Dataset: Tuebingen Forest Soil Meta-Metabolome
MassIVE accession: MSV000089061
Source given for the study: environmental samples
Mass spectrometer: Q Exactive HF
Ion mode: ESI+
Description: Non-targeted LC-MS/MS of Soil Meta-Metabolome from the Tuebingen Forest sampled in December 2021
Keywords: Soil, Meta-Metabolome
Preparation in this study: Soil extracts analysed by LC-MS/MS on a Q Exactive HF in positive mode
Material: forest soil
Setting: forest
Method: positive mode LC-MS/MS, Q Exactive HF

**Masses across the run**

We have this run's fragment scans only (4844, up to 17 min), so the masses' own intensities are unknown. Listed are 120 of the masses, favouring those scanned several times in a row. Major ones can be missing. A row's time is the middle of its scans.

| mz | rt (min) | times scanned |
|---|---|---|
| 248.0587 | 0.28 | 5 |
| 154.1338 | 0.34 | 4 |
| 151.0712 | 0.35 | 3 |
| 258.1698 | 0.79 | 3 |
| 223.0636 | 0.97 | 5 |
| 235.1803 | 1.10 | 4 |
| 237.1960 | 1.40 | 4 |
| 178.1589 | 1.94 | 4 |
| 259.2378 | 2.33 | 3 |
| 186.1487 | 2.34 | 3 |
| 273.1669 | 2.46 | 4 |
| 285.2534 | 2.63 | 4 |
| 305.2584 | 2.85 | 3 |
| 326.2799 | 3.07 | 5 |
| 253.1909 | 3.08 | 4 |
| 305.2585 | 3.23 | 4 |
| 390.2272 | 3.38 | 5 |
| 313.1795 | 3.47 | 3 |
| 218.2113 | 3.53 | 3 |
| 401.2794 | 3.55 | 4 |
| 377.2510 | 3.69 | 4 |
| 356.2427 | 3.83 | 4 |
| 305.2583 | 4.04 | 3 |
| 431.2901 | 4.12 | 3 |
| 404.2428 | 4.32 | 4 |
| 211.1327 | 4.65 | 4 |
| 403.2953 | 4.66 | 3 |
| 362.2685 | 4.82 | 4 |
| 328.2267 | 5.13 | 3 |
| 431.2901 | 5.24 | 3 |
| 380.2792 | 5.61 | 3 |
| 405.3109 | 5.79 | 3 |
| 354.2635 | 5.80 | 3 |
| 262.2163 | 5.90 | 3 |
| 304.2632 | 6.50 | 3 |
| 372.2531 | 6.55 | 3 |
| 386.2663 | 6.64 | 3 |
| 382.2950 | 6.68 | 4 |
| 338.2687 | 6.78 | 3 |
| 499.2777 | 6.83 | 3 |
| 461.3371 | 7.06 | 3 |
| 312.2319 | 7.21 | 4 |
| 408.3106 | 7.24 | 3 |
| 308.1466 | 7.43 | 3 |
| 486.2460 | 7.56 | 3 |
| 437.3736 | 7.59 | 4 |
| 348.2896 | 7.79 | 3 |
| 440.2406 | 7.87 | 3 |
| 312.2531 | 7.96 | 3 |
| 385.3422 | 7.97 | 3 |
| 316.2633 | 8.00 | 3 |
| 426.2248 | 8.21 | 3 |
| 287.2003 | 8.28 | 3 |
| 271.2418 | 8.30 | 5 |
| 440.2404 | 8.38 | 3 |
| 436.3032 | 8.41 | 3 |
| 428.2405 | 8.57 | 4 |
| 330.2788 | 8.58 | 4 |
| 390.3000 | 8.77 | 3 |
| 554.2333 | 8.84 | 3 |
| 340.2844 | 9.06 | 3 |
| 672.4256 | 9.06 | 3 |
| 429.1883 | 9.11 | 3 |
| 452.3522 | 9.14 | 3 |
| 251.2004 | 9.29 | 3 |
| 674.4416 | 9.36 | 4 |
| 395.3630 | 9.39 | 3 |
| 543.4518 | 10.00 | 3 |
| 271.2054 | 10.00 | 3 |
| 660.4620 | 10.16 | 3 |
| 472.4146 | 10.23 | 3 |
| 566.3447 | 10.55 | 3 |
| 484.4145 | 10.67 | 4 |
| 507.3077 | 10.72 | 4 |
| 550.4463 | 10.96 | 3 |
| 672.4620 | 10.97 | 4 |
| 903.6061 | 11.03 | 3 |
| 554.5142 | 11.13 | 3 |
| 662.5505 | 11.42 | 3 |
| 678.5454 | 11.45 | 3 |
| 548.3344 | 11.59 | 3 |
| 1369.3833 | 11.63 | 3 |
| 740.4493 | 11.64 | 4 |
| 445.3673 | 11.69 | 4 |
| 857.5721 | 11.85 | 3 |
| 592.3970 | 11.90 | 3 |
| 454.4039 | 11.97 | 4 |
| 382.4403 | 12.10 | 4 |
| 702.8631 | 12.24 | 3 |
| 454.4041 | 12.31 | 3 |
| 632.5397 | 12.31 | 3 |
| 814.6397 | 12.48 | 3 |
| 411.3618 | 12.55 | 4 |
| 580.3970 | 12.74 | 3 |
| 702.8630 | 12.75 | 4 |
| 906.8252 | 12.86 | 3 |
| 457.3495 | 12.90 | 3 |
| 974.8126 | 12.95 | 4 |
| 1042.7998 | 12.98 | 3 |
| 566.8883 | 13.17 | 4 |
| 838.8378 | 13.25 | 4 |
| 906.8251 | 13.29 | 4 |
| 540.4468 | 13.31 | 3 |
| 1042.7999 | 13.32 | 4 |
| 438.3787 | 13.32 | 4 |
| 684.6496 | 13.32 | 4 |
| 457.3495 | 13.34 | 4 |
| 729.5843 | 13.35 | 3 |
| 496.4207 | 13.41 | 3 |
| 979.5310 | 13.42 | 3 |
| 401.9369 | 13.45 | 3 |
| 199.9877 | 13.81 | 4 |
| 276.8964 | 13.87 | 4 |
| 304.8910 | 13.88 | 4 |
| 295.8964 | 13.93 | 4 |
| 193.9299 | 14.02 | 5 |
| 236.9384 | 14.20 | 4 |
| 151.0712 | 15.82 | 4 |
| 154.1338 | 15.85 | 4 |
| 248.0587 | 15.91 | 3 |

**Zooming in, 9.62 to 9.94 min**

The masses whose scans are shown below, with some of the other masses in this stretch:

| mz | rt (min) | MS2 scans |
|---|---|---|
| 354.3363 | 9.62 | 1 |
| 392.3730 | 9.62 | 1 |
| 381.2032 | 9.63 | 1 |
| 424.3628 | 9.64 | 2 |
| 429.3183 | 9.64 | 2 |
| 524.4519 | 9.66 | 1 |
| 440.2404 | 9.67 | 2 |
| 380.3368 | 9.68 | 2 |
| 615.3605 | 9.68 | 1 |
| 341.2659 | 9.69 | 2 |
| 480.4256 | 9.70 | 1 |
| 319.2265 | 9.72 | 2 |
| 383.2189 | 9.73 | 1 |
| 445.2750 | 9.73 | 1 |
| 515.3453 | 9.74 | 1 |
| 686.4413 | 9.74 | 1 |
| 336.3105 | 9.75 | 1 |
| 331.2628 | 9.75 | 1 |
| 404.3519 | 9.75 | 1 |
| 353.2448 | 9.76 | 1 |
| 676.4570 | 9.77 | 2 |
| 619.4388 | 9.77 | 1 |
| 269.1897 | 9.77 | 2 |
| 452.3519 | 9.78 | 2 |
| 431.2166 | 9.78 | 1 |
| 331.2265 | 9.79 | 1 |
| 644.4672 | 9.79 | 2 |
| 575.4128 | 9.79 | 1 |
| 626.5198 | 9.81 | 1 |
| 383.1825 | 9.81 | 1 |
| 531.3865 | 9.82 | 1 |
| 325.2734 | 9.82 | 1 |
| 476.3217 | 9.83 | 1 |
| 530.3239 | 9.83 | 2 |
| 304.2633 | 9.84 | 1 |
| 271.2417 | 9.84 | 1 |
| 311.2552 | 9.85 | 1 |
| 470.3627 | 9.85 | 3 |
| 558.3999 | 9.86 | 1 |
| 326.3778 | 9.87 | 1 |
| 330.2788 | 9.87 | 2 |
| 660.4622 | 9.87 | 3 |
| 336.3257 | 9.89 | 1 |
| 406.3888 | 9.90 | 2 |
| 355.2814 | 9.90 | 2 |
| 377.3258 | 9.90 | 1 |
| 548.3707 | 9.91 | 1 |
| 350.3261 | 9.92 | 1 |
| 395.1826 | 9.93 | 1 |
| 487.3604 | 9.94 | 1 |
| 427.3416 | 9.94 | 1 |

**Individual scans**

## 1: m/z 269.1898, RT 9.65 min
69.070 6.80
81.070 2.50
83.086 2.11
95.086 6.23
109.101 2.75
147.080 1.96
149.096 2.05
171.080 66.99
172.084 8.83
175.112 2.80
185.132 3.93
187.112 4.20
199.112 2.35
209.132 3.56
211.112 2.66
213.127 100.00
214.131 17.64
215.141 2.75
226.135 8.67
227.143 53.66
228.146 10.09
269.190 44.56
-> Ion formula C19H25O+; adduct and structure open. May be an in-source fragment.
Fragment ions:
269.190 = C19H25O+ precursor
227.143 = C16H19O+
213.127 = C15H17O+
187.112 = C13H15O+
171.080 = C12H11O+
95.086 = C7H11+
69.070 = C5H9+

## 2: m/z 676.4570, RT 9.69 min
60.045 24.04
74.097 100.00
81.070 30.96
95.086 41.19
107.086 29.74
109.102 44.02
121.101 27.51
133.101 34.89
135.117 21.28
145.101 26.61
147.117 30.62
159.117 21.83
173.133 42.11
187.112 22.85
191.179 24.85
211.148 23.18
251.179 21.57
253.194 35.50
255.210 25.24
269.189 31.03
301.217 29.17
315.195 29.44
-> Low-mass fragments fit 109.102 C8H13+, 107.086 C8H11+, 95.086 C7H11+, 81.070 C6H9+.

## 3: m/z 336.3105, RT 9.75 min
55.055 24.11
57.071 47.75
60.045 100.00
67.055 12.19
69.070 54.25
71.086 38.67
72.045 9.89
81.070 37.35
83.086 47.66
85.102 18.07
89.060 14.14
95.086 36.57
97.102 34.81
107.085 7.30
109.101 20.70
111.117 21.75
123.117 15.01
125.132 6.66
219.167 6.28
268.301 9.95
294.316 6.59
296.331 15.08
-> Ion formula C18H42NO4+; adduct and structure open. Class: Organooxygen compounds. This scan alone may not settle the call.
Fragment ions:
125.132 = C9H17+
111.117 = C8H15+
109.101 = C8H13+
107.085 = C8H11+
97.102 = C7H13+
95.086 = C7H11+
85.102 = C6H13+
83.086 = C6H11+
81.070 = C6H9+
71.086 = C5H11+
69.070 = C5H9+
67.055 = C5H7+
57.071 = C4H9+
55.055 = C4H7+

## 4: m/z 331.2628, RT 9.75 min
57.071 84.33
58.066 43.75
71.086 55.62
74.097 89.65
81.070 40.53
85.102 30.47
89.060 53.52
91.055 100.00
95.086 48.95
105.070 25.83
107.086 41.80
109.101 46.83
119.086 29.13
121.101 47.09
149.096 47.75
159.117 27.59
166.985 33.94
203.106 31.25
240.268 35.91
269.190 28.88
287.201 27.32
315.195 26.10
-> C22H35O2+; most likely C22H34O2 as [M+H]+. No structure assigned.
Fragment ions:
287.201 = C19H27O2+
269.190 = C19H25O+
203.106 = C13H15O2+
149.096 = C10H13O+
119.086 = C9H11+
109.101 = C8H13+
107.086 = C8H11+
105.070 = C8H9+
95.086 = C7H11+
91.055 = C7H7+
85.102 = C6H13+
81.070 = C6H9+
71.086 = C5H11+
57.071 = C4H9+

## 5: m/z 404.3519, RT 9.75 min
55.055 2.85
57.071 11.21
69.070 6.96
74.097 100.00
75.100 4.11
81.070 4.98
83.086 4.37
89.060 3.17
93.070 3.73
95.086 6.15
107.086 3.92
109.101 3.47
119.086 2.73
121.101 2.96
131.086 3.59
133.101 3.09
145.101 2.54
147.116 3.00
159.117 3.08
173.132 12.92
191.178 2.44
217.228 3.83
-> Ion formula C26H46NO2+; adduct and structure open.
Fragment ions:
95.086 = C7H11+
83.086 = C6H11+
81.070 = C6H9+
69.070 = C5H9+
57.071 = C4H9+

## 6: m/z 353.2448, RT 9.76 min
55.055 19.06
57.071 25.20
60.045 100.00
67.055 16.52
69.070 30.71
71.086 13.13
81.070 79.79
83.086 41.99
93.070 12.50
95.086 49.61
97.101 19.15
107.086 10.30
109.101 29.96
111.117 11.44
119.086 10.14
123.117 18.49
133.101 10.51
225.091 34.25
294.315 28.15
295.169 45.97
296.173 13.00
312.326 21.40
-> Comes out with scan 4, and together they fit one molecule, C22H34O2, as [M+H]+ there and [M+Na]+ here. The ion is then C22H34NaO2+.
Fragment ions:
119.086 = C9H11+
111.117 = C8H15+
109.101 = C8H13+
107.086 = C8H11+
97.101 = C7H13+
95.086 = C7H11+
93.070 = C7H9+
83.086 = C6H11+
81.070 = C6H9+
71.086 = C5H11+
69.070 = C5H9+
67.055 = C5H7+
57.071 = C4H9+
55.055 = C4H7+

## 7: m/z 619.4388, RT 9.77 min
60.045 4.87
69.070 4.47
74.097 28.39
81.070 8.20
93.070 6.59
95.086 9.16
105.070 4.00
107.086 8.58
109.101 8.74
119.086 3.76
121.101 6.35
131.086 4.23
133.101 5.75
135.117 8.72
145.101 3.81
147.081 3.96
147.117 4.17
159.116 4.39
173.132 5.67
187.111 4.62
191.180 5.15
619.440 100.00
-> C31H64NaO10+; most likely C31H64O10 as [M+Na]+. No structure assigned. This ion alone may not settle the call.
Fragment ions:
619.440 = C31H64NaO10+ precursor
191.180 = C14H23+
187.111 = C13H15O+
147.081 = C10H11O+
119.086 = C9H11+
109.101 = C8H13+
107.086 = C8H11+
105.070 = C8H9+
95.086 = C7H11+
93.070 = C7H9+
81.070 = C6H9+
69.070 = C5H9+

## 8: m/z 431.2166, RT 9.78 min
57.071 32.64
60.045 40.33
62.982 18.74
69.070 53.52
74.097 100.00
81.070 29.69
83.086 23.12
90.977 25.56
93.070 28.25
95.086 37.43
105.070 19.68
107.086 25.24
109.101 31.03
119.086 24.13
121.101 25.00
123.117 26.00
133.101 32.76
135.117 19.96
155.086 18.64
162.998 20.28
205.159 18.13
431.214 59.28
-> Low-mass fragments fit 155.086 C12H11+, 119.086 C9H11+, 109.101 C8H13+, 107.086 C8H11+, 105.070 C8H9+, 95.086 C7H11+, 93.070 C7H9+.

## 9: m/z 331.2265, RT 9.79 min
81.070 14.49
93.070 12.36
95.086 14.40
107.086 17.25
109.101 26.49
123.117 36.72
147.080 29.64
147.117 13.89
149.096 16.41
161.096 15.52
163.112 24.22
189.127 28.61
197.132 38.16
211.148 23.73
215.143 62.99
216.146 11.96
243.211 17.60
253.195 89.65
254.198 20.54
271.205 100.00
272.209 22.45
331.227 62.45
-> Ion formula C21H31O3+; adduct and structure open. Class: Prenol lipids.
Fragment ions:
331.227 = C21H31O3+ precursor
271.205 = C19H27O+
253.195 = C19H25+
243.211 = C18H27+
215.143 = C15H19O+
211.148 = C16H19+
197.132 = C15H17+
189.127 = C13H17O+
163.112 = C11H15O+
161.096 = C11H13O+
149.096 = C10H13O+
147.080 = C10H11O+
109.101 = C8H13+
107.086 = C8H11+
95.086 = C7H11+
93.070 = C7H9+
81.070 = C6H9+

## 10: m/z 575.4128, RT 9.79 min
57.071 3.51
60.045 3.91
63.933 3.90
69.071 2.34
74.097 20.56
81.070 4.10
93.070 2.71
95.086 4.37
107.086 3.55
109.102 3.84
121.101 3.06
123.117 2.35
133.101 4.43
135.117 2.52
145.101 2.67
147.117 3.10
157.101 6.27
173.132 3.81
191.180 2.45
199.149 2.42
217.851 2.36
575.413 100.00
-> Ion formula probably C29H60NaO9+. Class: Organooxygen compounds. This ion alone may not settle the call.
Fragment ions:
575.413 = C29H60NaO9+ precursor
199.149 = C15H19+
191.180 = C14H23+
157.101 = C12H13+
109.102 = C8H13+
107.086 = C8H11+
95.086 = C7H11+
93.070 = C7H9+
81.070 = C6H9+
69.071 = C5H9+
57.071 = C4H9+

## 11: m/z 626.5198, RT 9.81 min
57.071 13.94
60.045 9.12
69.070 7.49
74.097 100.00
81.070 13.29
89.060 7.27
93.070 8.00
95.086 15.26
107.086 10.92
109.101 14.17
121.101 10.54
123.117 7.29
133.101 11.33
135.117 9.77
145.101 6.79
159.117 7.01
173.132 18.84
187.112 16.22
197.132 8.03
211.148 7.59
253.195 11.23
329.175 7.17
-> Ion formula probably C33H72NO9+. The call may need more than this one scan.
Fragment ions:
253.195 = C19H25+
211.148 = C16H19+
197.132 = C15H17+
187.112 = C13H15O+
109.101 = C8H13+
107.086 = C8H11+
95.086 = C7H11+
93.070 = C7H9+
81.070 = C6H9+
69.070 = C5H9+
57.071 = C4H9+

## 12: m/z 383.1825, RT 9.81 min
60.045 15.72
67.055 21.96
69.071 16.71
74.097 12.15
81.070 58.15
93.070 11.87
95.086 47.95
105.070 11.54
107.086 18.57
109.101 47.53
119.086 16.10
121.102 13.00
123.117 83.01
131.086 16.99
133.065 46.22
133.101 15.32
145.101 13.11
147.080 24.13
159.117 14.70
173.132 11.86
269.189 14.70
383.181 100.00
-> C21H28NaO5+; most likely C21H28O5 as [M+Na]+. No structure assigned.
Fragment ions:
383.181 = C21H28NaO5+ precursor
147.080 = C10H11O+
133.065 = C9H9O+
119.086 = C9H11+
109.101 = C8H13+
107.086 = C8H11+
105.070 = C8H9+
95.086 = C7H11+
93.070 = C7H9+
81.070 = C6H9+
69.071 = C5H9+
67.055 = C5H7+

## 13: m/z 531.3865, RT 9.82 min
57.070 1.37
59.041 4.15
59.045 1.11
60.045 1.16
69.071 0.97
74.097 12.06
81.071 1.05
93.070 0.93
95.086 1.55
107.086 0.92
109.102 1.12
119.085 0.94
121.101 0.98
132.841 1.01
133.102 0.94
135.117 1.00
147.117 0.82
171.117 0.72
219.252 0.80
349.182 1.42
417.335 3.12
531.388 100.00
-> Ion formula C27H56NaO8+; adduct and structure open. This ion alone may not settle the call.

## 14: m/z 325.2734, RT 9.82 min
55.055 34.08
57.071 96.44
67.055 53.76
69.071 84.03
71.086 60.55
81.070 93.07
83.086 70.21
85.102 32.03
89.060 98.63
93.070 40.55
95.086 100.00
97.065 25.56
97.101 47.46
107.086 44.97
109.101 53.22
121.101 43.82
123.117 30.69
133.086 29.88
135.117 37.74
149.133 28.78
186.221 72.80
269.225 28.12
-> C20H37O3+; most likely C20H36O3 as [M+H]+. No structure assigned.
Fragment ions:
149.133 = C11H17+
109.101 = C8H13+
107.086 = C8H11+
97.101 = C7H13+
97.065 = C6H9O+
95.086 = C7H11+
93.070 = C7H9+
85.102 = C6H13+
83.086 = C6H11+
81.070 = C6H9+
71.086 = C5H11+
69.071 = C5H9+
67.055 = C5H7+
57.071 = C4H9+
55.055 = C4H7+

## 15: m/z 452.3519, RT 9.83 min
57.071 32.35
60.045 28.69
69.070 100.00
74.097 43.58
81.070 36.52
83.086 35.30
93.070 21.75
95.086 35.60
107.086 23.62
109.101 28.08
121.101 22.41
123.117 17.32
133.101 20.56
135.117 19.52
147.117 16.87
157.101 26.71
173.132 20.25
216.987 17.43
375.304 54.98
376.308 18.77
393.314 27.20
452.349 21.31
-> Ion formula C30H46NO2+; adduct and structure open. This ion alone may not settle the call.
Fragment ions:
452.349 = C30H46NO2+ precursor
375.304 = C28H39+
157.101 = C12H13+
109.101 = C8H13+
107.086 = C8H11+
95.086 = C7H11+
93.070 = C7H9+
83.086 = C6H11+
81.070 = C6H9+
74.097 = C4H12N+
69.070 = C5H9+
60.045 = C2H6NO+
57.071 = C4H9+

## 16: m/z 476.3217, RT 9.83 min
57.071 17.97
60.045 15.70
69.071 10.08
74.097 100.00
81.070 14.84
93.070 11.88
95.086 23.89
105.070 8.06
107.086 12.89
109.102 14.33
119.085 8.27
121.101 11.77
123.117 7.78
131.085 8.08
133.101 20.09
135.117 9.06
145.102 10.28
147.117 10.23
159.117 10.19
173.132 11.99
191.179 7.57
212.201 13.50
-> Low-mass fragments fit 119.085 C9H11+, 109.102 C8H13+, 107.086 C8H11+, 105.070 C8H9+, 95.086 C7H11+.

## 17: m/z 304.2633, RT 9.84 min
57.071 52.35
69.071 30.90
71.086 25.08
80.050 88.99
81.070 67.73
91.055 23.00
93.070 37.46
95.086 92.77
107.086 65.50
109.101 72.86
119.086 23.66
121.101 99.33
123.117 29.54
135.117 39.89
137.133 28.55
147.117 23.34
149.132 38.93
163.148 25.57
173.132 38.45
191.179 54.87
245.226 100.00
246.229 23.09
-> Ion formula C20H34NO+; adduct and structure open.
Fragment ions:
245.226 = C18H29+
191.179 = C14H23+
163.148 = C12H19+
149.132 = C11H17+
137.133 = C10H17+
119.086 = C9H11+
109.101 = C8H13+
107.086 = C8H11+
95.086 = C7H11+
93.070 = C7H9+
91.055 = C7H7+
81.070 = C6H9+
80.050 = C5H6N+
71.086 = C5H11+
69.071 = C5H9+
57.071 = C4H9+

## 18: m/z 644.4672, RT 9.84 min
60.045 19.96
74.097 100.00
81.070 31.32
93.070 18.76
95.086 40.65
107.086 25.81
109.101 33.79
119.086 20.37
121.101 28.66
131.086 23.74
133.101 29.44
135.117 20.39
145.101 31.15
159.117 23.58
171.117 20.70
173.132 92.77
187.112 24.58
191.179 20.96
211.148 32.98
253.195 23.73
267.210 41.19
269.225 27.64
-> Ion formula probably C42H62NO4+.
Fragment ions:
267.210 = C20H27+
253.195 = C19H25+
211.148 = C16H19+
191.179 = C14H23+
187.112 = C13H15O+
171.117 = C13H15+
119.086 = C9H11+
109.101 = C8H13+
107.086 = C8H11+
95.086 = C7H11+
93.070 = C7H9+
81.070 = C6H9+

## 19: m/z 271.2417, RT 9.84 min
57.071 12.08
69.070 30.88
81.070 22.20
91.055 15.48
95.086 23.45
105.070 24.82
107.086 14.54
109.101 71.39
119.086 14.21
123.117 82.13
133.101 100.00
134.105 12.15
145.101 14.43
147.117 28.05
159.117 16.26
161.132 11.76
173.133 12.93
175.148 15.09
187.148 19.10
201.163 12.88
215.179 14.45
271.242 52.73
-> Ion formula C20H31+; adduct and structure open.
Fragment ions:
271.242 = C20H31+ precursor
215.179 = C16H23+
201.163 = C15H21+
187.148 = C14H19+
175.148 = C13H19+
161.132 = C12H17+
119.086 = C9H11+
109.101 = C8H13+
107.086 = C8H11+
105.070 = C8H9+
95.086 = C7H11+
91.055 = C7H7+
81.070 = C6H9+
69.070 = C5H9+
57.071 = C4H9+

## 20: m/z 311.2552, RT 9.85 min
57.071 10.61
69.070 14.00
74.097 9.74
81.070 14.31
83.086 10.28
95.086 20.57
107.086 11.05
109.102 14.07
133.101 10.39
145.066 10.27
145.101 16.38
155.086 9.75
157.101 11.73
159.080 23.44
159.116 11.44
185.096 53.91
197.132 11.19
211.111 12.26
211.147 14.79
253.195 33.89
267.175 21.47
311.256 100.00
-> Ion formula C17H36NaO3+; adduct and structure open. This ion alone may not settle the call.

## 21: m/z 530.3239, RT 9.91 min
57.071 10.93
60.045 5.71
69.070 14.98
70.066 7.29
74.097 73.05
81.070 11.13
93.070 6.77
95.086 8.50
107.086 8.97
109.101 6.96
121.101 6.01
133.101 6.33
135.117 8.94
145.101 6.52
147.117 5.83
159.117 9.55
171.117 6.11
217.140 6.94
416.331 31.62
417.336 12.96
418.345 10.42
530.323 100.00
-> Low-mass fragments fit 171.117 C13H15+, 109.101 C8H13+, 107.086 C8H11+, 95.086 C7H11+, 81.070 C6H9+, 69.070 C5H9+.

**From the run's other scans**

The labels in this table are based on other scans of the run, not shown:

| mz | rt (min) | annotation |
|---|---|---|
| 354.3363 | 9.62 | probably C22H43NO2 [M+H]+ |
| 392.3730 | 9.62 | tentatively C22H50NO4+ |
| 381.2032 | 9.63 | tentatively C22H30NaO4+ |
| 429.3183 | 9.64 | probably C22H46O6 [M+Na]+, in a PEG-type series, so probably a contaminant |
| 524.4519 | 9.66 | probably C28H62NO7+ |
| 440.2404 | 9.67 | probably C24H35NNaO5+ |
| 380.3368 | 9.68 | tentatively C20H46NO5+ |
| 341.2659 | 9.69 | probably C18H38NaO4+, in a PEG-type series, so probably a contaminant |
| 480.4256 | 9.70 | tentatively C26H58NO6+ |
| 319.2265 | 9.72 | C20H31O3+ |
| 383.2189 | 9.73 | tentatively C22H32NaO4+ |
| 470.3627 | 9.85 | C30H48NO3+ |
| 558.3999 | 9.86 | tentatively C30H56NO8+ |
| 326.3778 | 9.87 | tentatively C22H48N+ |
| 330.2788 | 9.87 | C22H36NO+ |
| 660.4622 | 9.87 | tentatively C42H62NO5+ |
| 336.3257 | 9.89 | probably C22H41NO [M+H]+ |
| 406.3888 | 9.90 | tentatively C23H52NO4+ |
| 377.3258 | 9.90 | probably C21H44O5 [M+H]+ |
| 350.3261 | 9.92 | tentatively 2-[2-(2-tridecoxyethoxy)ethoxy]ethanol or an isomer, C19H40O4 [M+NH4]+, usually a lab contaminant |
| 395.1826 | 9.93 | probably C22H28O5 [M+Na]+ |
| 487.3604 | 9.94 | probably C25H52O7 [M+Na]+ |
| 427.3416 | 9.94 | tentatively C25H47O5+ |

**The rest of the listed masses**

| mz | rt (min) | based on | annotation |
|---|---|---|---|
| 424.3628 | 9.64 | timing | probably [M+NH4]+ of the molecule that gives 429.3183 (C22H46O6), in a PEG-type series, so probably a contaminant |
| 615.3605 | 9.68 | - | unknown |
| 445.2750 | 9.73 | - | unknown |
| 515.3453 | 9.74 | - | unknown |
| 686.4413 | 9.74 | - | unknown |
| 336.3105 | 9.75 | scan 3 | probably C18H42NO4+ |
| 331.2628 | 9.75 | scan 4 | probably C22H34O2 [M+H]+ |
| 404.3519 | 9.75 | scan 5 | C26H46NO2+ |
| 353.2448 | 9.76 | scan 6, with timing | probably [M+Na]+ of the molecule that gives 331.2628 (C22H34O2) |
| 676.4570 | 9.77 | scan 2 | unknown |
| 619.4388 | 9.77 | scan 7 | probably C31H64O10 [M+Na]+ |
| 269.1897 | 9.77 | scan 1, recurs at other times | C19H25O+ (perhaps background, or a peak's tail) |
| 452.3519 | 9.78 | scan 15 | probably C30H46NO2+ |
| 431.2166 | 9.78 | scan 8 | unknown |
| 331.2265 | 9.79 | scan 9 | C21H31O3+ |
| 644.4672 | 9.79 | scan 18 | tentatively C42H62NO4+ |
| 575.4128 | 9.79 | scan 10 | tentatively C29H60NaO9+ |
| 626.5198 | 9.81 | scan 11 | tentatively C33H72NO9+ |
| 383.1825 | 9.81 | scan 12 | probably C21H28O5 [M+Na]+ |
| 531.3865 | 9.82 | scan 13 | probably C27H56NaO8+ |
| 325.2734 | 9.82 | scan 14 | probably C20H36O3 [M+H]+ |
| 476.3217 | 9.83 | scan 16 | unknown |
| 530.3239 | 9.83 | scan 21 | unknown |
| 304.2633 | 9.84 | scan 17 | C20H34NO+ |
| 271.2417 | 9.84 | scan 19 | C20H31+ |
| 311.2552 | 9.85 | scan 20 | probably C17H36NaO3+ |
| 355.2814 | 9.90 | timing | probably [M+Na]+ of the molecule that gives 350.3261 (tentatively 2-[2-(2-tridecoxyethoxy)ethoxy]ethanol or an isomer), usually a lab contaminant |
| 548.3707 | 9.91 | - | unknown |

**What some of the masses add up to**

- At 9.64 min, 2 masses probably come from one molecule, C22H46O6, in a PEG-type series, so probably a contaminant: 429.3183 [M+Na]+ and 424.3628 [M+NH4]+.
- At 9.75 min, 2 masses probably come from one molecule, C22H34O2: 331.2628 [M+H]+ and 353.2448 [M+Na]+.
- At 9.92 min, 2 masses probably come from one molecule, tentatively 2-[2-(2-tridecoxyethoxy)ethoxy]ethanol or an isomer (C19H40O4), usually a lab contaminant: 350.3261 [M+NH4]+ and 355.2814 [M+Na]+.